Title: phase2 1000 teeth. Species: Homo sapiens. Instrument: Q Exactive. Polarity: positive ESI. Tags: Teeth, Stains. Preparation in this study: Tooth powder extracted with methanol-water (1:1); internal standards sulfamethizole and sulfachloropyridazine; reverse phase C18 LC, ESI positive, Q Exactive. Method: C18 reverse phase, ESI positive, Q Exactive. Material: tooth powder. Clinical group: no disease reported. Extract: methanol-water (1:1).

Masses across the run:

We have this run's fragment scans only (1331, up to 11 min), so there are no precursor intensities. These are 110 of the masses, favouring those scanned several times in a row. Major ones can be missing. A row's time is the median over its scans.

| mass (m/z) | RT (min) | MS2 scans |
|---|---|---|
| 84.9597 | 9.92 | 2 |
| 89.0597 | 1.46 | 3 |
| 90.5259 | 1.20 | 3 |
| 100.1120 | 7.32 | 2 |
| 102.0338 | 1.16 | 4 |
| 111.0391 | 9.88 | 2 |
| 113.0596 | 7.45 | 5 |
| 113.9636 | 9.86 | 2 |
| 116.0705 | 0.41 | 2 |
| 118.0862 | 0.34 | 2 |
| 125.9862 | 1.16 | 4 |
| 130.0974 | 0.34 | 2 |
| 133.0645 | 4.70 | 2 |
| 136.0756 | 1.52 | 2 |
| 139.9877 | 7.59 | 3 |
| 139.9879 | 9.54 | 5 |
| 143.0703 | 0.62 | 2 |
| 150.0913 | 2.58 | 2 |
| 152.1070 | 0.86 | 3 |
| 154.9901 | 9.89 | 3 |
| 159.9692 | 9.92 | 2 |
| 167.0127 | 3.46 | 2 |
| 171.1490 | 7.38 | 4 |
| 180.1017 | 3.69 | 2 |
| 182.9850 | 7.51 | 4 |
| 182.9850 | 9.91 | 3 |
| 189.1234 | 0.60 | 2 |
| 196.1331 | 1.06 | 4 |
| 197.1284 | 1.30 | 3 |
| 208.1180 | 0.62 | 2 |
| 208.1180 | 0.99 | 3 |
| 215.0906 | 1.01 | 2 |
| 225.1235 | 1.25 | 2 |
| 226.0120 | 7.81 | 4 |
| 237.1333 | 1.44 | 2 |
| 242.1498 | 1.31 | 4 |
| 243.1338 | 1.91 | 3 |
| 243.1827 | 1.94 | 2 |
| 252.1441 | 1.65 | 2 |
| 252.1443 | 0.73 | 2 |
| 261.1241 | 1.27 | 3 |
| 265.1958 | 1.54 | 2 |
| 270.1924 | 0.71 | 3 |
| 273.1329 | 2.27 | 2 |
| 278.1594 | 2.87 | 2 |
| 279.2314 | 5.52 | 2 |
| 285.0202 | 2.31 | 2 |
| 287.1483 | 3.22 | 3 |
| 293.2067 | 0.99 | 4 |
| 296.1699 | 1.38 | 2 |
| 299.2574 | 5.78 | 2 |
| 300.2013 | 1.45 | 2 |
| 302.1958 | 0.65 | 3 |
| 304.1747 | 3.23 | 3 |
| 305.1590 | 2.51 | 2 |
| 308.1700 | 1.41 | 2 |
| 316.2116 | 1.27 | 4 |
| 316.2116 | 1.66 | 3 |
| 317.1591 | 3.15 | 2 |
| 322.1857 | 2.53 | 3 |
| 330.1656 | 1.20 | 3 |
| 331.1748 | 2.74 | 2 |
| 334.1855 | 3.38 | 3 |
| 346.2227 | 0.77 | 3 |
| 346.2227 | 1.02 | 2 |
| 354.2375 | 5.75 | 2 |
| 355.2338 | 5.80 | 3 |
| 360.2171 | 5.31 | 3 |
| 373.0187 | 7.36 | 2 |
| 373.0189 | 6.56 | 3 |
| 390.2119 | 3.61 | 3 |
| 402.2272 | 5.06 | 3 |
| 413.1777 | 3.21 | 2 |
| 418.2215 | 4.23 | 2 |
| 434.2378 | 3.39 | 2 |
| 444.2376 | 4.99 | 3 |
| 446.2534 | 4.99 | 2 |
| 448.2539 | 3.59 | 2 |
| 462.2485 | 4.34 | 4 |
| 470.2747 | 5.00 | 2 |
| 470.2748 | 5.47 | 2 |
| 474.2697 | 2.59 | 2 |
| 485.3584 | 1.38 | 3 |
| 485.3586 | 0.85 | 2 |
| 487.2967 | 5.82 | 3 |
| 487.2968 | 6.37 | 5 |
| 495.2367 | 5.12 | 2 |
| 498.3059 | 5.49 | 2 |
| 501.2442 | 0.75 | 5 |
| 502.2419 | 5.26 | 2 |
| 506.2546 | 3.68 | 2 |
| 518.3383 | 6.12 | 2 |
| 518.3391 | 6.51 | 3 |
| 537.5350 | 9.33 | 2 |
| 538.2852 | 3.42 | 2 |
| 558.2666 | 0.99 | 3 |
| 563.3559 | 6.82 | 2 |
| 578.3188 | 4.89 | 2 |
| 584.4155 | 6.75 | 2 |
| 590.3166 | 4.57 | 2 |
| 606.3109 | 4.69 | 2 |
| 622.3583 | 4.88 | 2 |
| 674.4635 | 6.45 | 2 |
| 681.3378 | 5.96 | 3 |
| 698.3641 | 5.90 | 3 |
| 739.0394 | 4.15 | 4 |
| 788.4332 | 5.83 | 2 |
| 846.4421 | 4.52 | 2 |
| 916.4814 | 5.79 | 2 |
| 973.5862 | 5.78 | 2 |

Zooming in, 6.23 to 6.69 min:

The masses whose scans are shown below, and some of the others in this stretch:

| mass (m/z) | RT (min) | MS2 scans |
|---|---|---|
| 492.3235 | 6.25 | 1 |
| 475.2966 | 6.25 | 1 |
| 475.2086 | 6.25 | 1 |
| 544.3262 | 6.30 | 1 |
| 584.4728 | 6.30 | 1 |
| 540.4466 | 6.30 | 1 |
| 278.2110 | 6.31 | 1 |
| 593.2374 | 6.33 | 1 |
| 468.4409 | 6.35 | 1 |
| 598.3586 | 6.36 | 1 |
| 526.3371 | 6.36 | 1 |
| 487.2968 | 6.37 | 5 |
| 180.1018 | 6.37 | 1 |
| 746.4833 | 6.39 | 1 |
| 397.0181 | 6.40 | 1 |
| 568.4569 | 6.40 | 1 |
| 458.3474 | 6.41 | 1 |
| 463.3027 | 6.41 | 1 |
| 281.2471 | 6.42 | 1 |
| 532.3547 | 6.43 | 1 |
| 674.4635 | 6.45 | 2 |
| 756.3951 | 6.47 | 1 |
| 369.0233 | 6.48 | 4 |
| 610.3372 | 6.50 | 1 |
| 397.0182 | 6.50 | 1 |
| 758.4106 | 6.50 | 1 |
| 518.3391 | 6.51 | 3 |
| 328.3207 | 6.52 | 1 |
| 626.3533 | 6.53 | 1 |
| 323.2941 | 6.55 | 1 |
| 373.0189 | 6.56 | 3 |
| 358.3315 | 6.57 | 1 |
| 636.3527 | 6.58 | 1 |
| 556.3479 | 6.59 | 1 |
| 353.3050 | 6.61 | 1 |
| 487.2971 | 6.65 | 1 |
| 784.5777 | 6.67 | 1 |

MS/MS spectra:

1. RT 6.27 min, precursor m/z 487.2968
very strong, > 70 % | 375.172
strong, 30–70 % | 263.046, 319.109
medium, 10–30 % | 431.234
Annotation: Tentatively CC(C)(C)c1cc2c(c(C(C)(C)C)c1)OP(=O)(O)Oc1c(cc(C(C)(C)C)cc1C(C)(C)C)C2 (C29H43O4P, [M+H]+). Likely class: Organic phosphoric acids and derivatives.
Fragment ions: m/z 263.046 C13H12O4P+; m/z 319.109 C17H20O4P+; m/z 375.172 C21H28O4P+; m/z 431.234 C25H36O4P+ (C4H8 lost)
Structure candidates for C29H43O4P [M+H]+, most likely first: CC(C)(C)c1cc2c(c(C(C)(C)C)c1)OP(=O)(O)Oc1c(cc(C(C)(C)C)cc1C(C)(C)C)C2 54%; CC(C)(C)c1ccc2c(C(C)(C)C)c1Cc1c(C(C)(C)C)ccc(c1C(C)(C)C)OP(=O)(O)O2 4%; COP1(=O)Oc2c(cc(C(C)(C)C)cc2C(C)(C)C)-c2cc(C(C)(C)C)cc(C(C)(C)C)c2O1 4%; CC(C)(C)c1cc2c(c(C(C)(C)C)c1)Cc1c(cc(C(C)(C)C)cc1C(C)(C)C)OP(=O)(O)O2 4%; other 34%

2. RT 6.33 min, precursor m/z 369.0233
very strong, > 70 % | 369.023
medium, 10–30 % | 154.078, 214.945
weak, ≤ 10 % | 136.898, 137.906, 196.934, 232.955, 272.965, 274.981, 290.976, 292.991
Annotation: Likely inorganic or metal-containing ion.

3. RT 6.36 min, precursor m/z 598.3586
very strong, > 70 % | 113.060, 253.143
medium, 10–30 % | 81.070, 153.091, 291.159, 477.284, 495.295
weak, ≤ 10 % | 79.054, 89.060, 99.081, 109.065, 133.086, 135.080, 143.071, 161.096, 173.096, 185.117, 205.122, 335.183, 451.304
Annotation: Ion formula probably C31H52NO10+.
Fragment ions: m/z 81.070 C6H9+; m/z 109.065 C7H9O+; m/z 113.060 C6H9O2+; m/z 135.080 C9H11O+; m/z 143.071 C7H11O3+; m/z 153.091 C9H13O2+; m/z 161.096 C11H13O+; m/z 185.117 C10H17O3+; m/z 253.143 C14H21O4+; m/z 291.159 C17H23O4+; m/z 477.284 C27H41O7+; m/z 495.295 C27H43O8+

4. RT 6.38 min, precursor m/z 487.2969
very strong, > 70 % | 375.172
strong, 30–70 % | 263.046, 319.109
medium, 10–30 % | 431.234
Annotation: Tentatively CC(C)(C)c1cc2c(c(C(C)(C)C)c1)OP(=O)(O)Oc1c(cc(C(C)(C)C)cc1C(C)(C)C)C2 (C29H43O4P, [M+H]+).
Fragment ions: m/z 263.046 C13H12O4P+; m/z 319.109 C17H20O4P+; m/z 375.172 C21H28O4P+; m/z 431.234 C25H36O4P+ (C4H8 lost)
Structure candidates for C29H43O4P [M+H]+, most likely first: CC(C)(C)c1cc2c(c(C(C)(C)C)c1)OP(=O)(O)Oc1c(cc(C(C)(C)C)cc1C(C)(C)C)C2 54%; CC(C)(C)c1ccc2c(C(C)(C)C)c1Cc1c(C(C)(C)C)ccc(c1C(C)(C)C)OP(=O)(O)O2 4%; COP1(=O)Oc2c(cc(C(C)(C)C)cc2C(C)(C)C)-c2cc(C(C)(C)C)cc(C(C)(C)C)c2O1 4%; CC(C)(C)c1cc2c(c(C(C)(C)C)c1)Cc1c(cc(C(C)(C)C)cc1C(C)(C)C)OP(=O)(O)O2 4%; other 34%

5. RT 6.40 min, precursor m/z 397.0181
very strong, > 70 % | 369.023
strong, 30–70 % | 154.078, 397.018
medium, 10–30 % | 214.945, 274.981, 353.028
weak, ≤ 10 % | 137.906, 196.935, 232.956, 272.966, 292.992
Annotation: Mass differences fit CO to 369.023, CO2 to 353.028. Tentative formulas, best first: C19H14BrN2O3+, score 0.32. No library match.

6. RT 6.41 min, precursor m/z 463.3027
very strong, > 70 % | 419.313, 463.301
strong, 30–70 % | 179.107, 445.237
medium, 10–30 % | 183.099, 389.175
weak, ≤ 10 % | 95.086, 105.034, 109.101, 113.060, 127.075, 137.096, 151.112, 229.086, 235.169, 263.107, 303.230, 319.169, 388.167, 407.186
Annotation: Ion formula probably C25H44NaO6+. Another ion of the same compound would help confirm this.
Fragment ions: m/z 179.107 C11H15O2+; m/z 183.099 C8H16NaO3+; m/z 235.169 C15H23O2+; m/z 419.313 C24H44NaO4+ (CO2 lost); m/z 463.301 precursor

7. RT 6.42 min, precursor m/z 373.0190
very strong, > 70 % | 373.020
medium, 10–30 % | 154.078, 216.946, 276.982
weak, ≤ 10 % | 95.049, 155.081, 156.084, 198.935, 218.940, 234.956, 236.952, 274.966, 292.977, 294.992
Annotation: Likely inorganic or metal-containing ion.

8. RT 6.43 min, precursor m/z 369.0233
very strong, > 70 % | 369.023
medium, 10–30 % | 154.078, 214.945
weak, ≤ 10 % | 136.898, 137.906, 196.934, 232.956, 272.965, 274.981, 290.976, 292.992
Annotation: Likely inorganic or metal-containing ion.

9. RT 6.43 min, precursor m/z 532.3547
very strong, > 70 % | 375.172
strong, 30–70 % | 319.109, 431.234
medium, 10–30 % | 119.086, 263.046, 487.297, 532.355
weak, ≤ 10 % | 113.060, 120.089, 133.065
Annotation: Ion formula probably C31H48NO6+. The selected precursor is its M+2 isotope peak.

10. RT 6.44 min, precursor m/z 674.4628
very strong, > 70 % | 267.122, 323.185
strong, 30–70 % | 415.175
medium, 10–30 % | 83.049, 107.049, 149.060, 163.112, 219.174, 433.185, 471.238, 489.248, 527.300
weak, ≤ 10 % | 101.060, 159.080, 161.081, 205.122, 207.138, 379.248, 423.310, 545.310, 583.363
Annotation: Likely CC(C)(C)c1cc(CCC(=O)OCC(CO)(CO)COC(=O)CCc2cc(C(C)(C)C)c(O)c(C(C)(C)C)c2)cc(C(C)(C)C)c1O (C39H60O8, [M+NH4]+).
Fragment ions: m/z 83.049 C5H7O+; m/z 101.060 C5H9O2+; m/z 107.049 C7H7O+ hydroxybenzyl; m/z 149.060 C9H9O2+; m/z 161.081 C7H13O4+; m/z 163.112 C11H15O+; m/z 219.174 C15H23O+; m/z 267.122 C14H19O5+; m/z 323.185 C18H27O5+; m/z 379.248 C22H35O5+; m/z 433.185 C23H29O8+; m/z 489.248 C27H37O8+; m/z 545.310 C31H45O8+
Structure candidates for C39H60O8 [M+NH4]+, most likely first: CC(C)(C)c1cc(CCC(=O)OCC(CO)(CO)COC(=O)CCc2cc(C(C)(C)C)c(O)c(C(C)(C)C)c2)cc(C(C)(C)C)c1O 77%; other 23%

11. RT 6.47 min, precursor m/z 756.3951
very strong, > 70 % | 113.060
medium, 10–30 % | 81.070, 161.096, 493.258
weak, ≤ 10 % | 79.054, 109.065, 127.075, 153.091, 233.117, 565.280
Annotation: Tentative formulas, best first: C41H58NO12+, score 0.52. Under C41H58NO12+: assigned product ions: 493.258 C30H37O6+, 161.096 C11H13O+, 153.091 C9H13O2+, 113.060 C6H9O2+, 109.065 C7H9O+, 81.070 C6H9+. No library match.

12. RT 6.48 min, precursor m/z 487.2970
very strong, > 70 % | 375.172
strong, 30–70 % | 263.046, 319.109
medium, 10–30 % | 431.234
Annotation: Tentatively CC(C)(C)c1cc2c(c(C(C)(C)C)c1)OP(=O)(O)Oc1c(cc(C(C)(C)C)cc1C(C)(C)C)C2 (C29H43O4P, [M+H]+).
Fragment ions: m/z 263.046 C13H12O4P+; m/z 319.109 C17H20O4P+; m/z 375.172 C21H28O4P+; m/z 431.234 C25H36O4P+ (C4H8 lost)
Structure candidates for C29H43O4P [M+H]+, most likely first: CC(C)(C)c1cc2c(c(C(C)(C)C)c1)OP(=O)(O)Oc1c(cc(C(C)(C)C)cc1C(C)(C)C)C2 54%; CC(C)(C)c1ccc2c(C(C)(C)C)c1Cc1c(C(C)(C)C)ccc(c1C(C)(C)C)OP(=O)(O)O2 4%; COP1(=O)Oc2c(cc(C(C)(C)C)cc2C(C)(C)C)-c2cc(C(C)(C)C)cc(C(C)(C)C)c2O1 4%; CC(C)(C)c1cc2c(c(C(C)(C)C)c1)Cc1c(cc(C(C)(C)C)cc1C(C)(C)C)OP(=O)(O)O2 4%; other 34%

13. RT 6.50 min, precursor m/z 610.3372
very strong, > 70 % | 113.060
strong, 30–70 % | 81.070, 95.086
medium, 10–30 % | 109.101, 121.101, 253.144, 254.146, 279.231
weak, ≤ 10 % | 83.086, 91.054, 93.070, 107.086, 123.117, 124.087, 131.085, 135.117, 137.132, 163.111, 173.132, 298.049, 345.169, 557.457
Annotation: Low-mass fragments fit 173.132 C13H17+, 137.132 C10H17+, 135.117 C10H15+, 124.087 C6H10N3+, 123.117 C9H15+, 121.101 C9H13+, 113.060 C6H9O2+, 109.101 C8H13+, 107.086 C8H11+, 95.086 C7H11+, 93.070 C7H9+, 91.054 C7H7+, 83.086 C6H11+, 81.070 C6H9+. No confident formula. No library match.

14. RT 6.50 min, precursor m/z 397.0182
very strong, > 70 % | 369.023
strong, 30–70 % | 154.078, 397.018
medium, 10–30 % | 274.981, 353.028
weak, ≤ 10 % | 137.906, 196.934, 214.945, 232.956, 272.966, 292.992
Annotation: Mass differences fit CO to 369.023, CO2 to 353.028. Tentative formulas, best first: C19H14BrN2O3+, score 0.18. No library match.

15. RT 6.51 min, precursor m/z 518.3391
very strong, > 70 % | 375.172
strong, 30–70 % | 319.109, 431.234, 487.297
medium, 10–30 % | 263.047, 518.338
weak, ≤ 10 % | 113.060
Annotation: Mass differences fit CH5N to 487.297. Tentative formulas, best first: C30H49NO4P+, score 0.40. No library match.

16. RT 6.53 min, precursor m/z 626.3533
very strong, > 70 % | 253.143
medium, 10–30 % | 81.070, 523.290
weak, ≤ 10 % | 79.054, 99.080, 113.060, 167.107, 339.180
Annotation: Tentative formulas, best first: C32H52NO11+, score 0.77. Top candidate: [M+NH4]+ of C32H48O11. Under C32H52NO11+: fragments: 523.290 C28H43O9+, 253.143 C14H21O4+, 113.060 C6H9O2+, 81.070 C6H9+. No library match.

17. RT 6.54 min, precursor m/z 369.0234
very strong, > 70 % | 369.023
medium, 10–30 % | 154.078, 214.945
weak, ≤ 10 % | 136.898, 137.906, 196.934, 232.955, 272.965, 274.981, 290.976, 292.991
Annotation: Likely inorganic or metal-containing ion.

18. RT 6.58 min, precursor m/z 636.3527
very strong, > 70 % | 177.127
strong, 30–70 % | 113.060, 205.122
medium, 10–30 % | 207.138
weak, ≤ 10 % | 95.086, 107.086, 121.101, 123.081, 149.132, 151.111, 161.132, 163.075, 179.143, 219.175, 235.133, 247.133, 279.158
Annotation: Ion formula probably C37H50NO8+. Another ion of the same compound would help confirm this.
Fragment ions: m/z 113.060 C6H9O2+; m/z 121.101 C9H13+; m/z 151.111 C10H15O+; m/z 163.075 C10H11O2+; m/z 177.127 C12H17O+; m/z 179.143 C12H19O+; m/z 205.122 C13H17O2+; m/z 207.138 C13H19O2+; m/z 219.175 C15H23O+; m/z 235.133 C14H19O3+; m/z 279.158 C16H23O4+

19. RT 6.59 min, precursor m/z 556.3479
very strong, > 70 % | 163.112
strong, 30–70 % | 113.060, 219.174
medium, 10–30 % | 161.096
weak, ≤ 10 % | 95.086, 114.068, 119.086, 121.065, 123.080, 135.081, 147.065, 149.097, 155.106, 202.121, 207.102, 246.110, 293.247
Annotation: Tentative formulas, best first: C29H50NO9+, score 0.78. Under C29H50NO9+: fragment formulas: 219.174 C15H23O+, 207.102 C12H15O3+, 163.112 C11H15O+, 161.096 C11H13O+, 155.106 C9H15O2+, 135.081 C9H11O+, 121.065 C8H9O+, 119.086 C9H11+, 113.060 C6H9O2+, 95.086 C7H11+. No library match.

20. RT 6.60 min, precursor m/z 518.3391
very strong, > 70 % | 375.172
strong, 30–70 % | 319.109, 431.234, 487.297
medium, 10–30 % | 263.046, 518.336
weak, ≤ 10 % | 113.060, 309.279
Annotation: Mass differences fit CH5N to 487.297. Low-mass fragments fit 113.060 C6H9O2+. Tentative formulas, best first: C30H49NO4P+, score 0.40. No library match.

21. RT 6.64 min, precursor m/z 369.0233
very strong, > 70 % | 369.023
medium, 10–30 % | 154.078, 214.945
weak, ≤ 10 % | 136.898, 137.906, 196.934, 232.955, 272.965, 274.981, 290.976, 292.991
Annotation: Likely inorganic or metal-containing ion.

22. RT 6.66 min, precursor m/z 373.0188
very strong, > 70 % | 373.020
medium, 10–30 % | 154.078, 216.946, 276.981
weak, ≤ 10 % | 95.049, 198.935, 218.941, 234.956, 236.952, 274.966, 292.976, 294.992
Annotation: Likely inorganic or metal-containing ion.

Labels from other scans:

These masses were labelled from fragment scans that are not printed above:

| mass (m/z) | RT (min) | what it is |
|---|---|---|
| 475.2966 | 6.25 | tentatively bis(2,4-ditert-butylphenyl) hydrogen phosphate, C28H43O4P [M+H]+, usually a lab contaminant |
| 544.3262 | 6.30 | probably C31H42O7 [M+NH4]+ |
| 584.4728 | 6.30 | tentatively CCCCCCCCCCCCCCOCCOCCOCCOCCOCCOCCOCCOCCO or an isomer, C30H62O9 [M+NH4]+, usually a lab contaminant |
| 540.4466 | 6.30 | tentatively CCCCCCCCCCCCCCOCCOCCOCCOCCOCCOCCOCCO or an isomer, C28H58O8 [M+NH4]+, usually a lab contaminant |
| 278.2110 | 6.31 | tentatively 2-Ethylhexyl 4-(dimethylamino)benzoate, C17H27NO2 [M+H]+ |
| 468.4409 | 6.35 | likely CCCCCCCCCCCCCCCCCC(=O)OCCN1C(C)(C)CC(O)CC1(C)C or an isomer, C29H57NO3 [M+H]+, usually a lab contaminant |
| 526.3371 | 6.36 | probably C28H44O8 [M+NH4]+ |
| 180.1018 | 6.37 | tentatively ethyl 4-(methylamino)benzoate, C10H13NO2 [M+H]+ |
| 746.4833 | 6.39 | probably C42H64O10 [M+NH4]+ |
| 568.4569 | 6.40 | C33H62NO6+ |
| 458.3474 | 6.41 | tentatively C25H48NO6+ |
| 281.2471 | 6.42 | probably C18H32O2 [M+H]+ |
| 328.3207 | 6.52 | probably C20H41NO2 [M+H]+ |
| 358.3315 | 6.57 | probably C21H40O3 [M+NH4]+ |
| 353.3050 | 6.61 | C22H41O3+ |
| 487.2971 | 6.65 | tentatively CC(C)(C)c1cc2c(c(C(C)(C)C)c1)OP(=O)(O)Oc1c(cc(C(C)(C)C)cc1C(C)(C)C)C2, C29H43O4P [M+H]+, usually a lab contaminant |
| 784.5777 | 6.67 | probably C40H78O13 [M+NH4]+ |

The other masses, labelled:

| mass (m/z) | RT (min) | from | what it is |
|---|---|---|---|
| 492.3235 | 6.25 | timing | probably [M+NH4]+ of the molecule that gives 475.2966 (C28H43O4P), usually a lab contaminant |
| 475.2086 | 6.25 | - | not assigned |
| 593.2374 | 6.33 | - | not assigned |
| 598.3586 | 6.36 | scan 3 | tentatively C31H52NO10+ |
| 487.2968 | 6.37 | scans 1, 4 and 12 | tentatively CC(C)(C)c1cc2c(c(C(C)(C)C)c1)OP(=O)(O)Oc1c(cc(C(C)(C)C)cc1C(C)(C)C)C2, C29H43O4P [M+H]+, usually a lab contaminant |
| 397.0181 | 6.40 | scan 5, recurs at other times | not assigned (perhaps background, or a peak's tail) |
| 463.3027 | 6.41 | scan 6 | tentatively C25H44NaO6+ |
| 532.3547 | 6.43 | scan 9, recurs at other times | perhaps an isotope peak of C31H48NO6+ (perhaps background, or a peak's tail) |
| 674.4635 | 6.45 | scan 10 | likely CC(C)(C)c1cc(CCC(=O)OCC(CO)(CO)COC(=O)CCc2cc(C(C)(C)C)c(O)c(C(C)(C)C)c2)cc(C(C)(C)C)c1O, C39H60O8 [M+NH4]+, usually a lab contaminant |
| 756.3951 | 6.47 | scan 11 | not assigned |
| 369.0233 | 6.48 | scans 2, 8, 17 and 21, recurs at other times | probably an inorganic or metal-containing ion (perhaps background, or a peak's tail) |
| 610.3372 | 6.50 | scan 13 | not assigned |
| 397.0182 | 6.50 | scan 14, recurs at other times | not assigned (perhaps background, or a peak's tail) |
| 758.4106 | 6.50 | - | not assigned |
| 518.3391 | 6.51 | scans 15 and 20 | not assigned |
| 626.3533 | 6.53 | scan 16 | not assigned |
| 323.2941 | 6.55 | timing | probably [M+H-H2O]+ of the molecule that gives 358.3315 (C21H40O3) |
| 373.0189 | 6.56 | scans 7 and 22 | probably an inorganic or metal-containing ion |
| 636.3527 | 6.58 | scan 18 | tentatively C37H50NO8+ |
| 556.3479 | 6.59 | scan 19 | not assigned |

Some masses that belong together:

- At 6.25 min, 2 masses probably come from one molecule, tentatively bis(2,4-ditert-butylphenyl) hydrogen phosphate (C28H43O4P), usually a lab contaminant: 475.2966 [M+H]+ and 492.3235 [M+NH4]+.
- At 6.57 min, 2 masses probably come from one molecule, C21H40O3: 358.3315 [M+NH4]+ and 323.2941 [M+H-H2O]+.